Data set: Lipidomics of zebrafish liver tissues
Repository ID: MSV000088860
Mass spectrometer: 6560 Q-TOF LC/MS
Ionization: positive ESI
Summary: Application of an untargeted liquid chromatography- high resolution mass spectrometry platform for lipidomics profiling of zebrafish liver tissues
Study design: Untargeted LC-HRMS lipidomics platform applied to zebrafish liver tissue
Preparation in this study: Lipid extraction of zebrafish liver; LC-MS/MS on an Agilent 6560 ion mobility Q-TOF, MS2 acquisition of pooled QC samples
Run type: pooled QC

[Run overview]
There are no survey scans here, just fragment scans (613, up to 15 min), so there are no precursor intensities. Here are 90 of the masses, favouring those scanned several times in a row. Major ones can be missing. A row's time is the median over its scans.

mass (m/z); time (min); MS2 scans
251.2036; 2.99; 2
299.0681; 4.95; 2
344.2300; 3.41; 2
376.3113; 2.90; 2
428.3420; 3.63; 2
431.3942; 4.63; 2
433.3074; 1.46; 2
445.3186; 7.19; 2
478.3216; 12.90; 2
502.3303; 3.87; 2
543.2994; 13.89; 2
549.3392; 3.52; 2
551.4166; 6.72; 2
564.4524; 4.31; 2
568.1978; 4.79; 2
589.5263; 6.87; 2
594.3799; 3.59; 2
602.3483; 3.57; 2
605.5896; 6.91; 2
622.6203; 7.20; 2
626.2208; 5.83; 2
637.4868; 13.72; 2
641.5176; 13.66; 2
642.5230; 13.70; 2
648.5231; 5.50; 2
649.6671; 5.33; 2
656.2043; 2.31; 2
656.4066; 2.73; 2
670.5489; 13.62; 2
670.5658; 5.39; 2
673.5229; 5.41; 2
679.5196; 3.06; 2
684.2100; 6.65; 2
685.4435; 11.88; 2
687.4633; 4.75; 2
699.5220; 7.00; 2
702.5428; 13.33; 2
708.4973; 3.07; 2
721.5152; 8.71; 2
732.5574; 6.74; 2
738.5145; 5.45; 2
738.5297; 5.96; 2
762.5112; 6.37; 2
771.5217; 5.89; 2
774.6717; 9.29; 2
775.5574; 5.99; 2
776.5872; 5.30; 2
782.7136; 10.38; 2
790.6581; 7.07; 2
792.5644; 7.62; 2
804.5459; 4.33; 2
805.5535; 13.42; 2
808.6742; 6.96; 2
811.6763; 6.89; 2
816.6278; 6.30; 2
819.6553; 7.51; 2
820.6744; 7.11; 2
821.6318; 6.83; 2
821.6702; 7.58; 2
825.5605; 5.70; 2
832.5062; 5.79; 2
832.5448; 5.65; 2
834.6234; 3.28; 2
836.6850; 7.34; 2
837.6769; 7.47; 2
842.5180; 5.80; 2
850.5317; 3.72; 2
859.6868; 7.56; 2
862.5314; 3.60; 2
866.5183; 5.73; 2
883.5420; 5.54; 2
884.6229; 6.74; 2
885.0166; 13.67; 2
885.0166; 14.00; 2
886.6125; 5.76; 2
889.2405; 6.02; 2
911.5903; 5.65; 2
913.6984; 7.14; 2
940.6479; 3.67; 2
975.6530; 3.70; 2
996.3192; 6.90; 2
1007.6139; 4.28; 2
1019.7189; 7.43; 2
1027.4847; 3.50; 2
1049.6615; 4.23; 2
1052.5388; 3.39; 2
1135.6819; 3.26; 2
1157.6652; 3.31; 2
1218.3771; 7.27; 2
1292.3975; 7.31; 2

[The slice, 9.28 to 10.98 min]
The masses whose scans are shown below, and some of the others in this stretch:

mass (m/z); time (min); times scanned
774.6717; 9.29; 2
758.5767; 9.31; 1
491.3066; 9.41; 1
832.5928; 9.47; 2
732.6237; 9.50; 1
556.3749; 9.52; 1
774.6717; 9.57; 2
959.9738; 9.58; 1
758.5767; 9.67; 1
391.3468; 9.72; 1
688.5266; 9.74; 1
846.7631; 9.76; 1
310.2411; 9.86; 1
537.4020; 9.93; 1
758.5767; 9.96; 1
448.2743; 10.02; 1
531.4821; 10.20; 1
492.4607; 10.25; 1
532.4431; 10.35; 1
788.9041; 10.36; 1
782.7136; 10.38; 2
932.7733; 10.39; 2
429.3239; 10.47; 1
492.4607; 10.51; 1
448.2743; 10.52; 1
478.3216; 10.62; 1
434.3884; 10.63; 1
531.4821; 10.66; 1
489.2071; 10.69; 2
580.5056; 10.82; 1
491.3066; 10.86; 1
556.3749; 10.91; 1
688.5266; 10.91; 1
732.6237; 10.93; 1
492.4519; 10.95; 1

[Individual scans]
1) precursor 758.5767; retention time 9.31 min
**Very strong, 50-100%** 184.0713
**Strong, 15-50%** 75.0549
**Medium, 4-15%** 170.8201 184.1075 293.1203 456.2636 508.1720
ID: Best ion formula, uncertain: C42H81NO8P+. This scan alone may not settle the call.

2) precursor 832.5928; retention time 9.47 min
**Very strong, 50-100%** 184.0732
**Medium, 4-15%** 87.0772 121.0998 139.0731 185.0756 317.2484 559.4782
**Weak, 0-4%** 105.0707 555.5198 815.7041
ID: Level 3: PC 40:7 | C48H82NO8P | [M+H]+.
Peaks:
  317.2484 = C21H33O2+
  184.0732 = C5H15NO4P+

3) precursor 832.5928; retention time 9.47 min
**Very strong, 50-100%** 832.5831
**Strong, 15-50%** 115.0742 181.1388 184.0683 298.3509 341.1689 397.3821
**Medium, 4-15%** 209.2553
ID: Best ion formula, uncertain: C48H83NO8P+.

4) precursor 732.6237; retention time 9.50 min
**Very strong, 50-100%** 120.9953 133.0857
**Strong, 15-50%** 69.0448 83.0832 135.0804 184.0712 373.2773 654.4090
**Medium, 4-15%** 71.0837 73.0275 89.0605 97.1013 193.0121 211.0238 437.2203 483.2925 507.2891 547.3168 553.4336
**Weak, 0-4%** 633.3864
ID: Fragments with one fitting formula: 97.1013 C7H13+, 89.0605 C4H9O2+, 73.0275 C3H5O2+, 69.0448 C3H5N2+.

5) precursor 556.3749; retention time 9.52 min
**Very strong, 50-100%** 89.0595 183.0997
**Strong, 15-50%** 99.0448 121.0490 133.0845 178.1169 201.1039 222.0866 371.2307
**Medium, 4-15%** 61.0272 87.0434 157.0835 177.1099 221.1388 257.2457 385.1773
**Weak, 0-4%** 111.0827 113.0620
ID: Fragments with one fitting formula: 99.0448 C5H7O2+, 89.0595 C4H9O2+, 87.0434 C4H7O2+. Commonly read as 89.0595 (polyethylene glycol unit), though other structures fit.

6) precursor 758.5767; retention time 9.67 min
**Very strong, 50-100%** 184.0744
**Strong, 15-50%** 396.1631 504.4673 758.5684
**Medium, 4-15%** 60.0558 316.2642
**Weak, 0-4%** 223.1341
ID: PC 34:2, C42H80NO8P, [M+H]+; phosphatidylcholine by its class-specific fragments.
Peaks:
  758.5684 = precursor
  316.2642 = C21H34NO+

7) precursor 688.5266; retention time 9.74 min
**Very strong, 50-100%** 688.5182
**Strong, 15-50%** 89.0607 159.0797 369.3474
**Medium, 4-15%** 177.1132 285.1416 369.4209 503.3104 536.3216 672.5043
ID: Best ion formula, uncertain: C34H74NO12+. The call may need more than this one scan.

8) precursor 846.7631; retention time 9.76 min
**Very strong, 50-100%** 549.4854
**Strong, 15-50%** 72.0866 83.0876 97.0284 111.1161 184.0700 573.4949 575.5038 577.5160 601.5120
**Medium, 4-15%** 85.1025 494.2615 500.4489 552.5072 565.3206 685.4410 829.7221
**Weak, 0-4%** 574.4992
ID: The ion is C53H100NO6+. (p = 1.00). Class: Glycerolipids.
Peaks:
  829.7221 = C53H97O6+ loss of NH3
  577.5160 = C37H69O4+
  575.5038 = C37H67O4+
  549.4854 = C35H65O4+
  500.4489 = C33H58NO2+
  111.1161 = C8H15+
  97.0284 = C5H5O2+

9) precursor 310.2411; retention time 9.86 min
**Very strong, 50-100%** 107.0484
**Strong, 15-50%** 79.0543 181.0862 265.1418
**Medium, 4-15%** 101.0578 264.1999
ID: Best ion formula, uncertain: C18H32NO3+. (p = 0.52).
Peaks:
  181.0862 = C10H13O3+
  107.0484 = C7H7O+
  79.0543 = C6H7+

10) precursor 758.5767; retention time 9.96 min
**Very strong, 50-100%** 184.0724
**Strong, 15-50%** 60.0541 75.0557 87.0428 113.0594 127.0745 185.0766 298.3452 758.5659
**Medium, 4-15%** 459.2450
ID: Fragments are those of a phosphatidylcholine. Mass fits PC 34:2, C42H80NO8P, as [M+H]+.
Peaks:
  758.5659 = precursor
  298.3452 = C20H44N+
  184.0724 = C5H15NO4P+
  127.0745 = C7H11O2+
  113.0594 = C6H9O2+

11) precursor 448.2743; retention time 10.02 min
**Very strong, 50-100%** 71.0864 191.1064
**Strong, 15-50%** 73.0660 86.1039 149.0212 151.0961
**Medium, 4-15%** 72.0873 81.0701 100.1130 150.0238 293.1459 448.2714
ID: Best ion formula, uncertain: C25H38NO6+. This scan alone may not settle the call. (p = 0.50).
Possible structures for C25H34O6 [M+NH4]+ (probability):
  Budesonide, CCCC1OC2CC3C4CCC5=CC(=O)C=CC5(C)C4C(O)CC3(C)C2(C(=O)CO)O1, p=0.14
  other, p=0.86
Peaks:
  448.2714 = precursor
  191.1064 = C12H15O2+
  151.0961 = C6H15O4+
  81.0701 = C6H9+
  71.0864 = C5H11+

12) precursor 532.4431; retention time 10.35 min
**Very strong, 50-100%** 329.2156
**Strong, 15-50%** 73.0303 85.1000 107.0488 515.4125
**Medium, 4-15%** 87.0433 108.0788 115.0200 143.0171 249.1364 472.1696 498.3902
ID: Neutral losses: NH3 to 515.4125. Fragments with one fitting formula: 87.0433 C4H7O2+, 85.1000 C6H13+. Formula candidates: C30H62NO4S+ 0.09.

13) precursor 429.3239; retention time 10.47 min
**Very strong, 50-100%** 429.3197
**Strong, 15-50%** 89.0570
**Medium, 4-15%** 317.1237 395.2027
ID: Best ion formula, uncertain: C24H45O6+.

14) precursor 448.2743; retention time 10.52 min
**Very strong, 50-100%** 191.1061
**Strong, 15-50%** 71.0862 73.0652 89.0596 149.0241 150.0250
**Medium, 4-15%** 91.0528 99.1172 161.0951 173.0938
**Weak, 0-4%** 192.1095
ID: Fragments with one fitting formula: 99.1172 C7H15+, 89.0596 C4H9O2+, 73.0652 C4H9O+, 71.0862 C5H11+. Commonly read as 89.0596 (polyethylene glycol unit), though other structures fit.

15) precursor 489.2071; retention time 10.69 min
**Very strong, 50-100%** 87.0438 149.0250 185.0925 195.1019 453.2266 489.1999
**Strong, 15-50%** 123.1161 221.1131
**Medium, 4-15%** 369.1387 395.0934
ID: Neutral losses: HCl to 453.2266. Fragments with one fitting formula: 123.1161 C9H15+, 87.0438 C4H7O2+.

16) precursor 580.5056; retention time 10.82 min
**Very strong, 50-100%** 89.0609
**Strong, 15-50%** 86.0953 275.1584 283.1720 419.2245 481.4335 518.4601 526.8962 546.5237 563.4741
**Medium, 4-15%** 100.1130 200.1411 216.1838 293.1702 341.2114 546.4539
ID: Neutral losses: NH3 to 563.4741. Fragments with one fitting formula: 100.1130 C6H14N+, 86.0953 C5H12N+. Commonly read as 86.0953 (leucine or isoleucine immonium), though other structures fit.

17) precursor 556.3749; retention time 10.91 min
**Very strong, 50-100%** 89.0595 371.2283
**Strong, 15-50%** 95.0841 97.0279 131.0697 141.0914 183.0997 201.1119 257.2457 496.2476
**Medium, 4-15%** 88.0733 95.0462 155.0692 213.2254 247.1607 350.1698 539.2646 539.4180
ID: Fragments with one fitting formula: 141.0914 C8H13O2+, 89.0595 C4H9O2+. Commonly read as 89.0595 (polyethylene glycol unit), though other structures fit.

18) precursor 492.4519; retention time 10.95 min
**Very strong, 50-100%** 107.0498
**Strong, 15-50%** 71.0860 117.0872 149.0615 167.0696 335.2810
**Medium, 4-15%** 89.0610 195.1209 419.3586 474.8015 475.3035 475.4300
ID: Fragments with one fitting formula: 107.0498 C7H7O+, 71.0860 C5H11+.

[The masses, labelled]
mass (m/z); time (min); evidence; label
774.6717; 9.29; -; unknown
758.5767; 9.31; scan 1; tentatively C42H81NO8P+
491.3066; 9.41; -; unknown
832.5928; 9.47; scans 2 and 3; PC 40:7, C48H82NO8P [M+H]+
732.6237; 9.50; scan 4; unknown
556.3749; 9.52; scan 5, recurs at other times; unknown (perhaps background, or a peak's tail)
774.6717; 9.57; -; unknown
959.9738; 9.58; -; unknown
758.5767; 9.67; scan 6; PC 34:2, C42H80NO8P [M+H]+
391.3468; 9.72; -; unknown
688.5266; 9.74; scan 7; tentatively C34H74NO12+
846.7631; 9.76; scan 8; C53H100NO6+
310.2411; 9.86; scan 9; tentatively C18H32NO3+
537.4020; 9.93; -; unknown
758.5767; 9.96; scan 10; PC 34:2, C42H80NO8P [M+H]+
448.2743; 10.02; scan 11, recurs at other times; tentatively C25H38NO6+ (perhaps background, or a peak's tail)
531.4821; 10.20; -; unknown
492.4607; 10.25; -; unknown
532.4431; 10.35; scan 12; unknown
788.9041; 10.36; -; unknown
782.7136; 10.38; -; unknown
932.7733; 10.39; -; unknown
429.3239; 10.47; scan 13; tentatively C24H45O6+
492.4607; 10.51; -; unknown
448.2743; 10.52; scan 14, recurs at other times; unknown (perhaps background, or a peak's tail)
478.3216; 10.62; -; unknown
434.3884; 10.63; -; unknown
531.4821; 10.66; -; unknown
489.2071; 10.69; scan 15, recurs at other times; unknown (perhaps background, or a peak's tail)
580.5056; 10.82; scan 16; unknown
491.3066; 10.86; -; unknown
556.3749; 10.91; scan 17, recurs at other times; unknown (perhaps background, or a peak's tail)
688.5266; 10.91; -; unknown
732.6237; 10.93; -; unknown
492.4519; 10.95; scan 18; unknown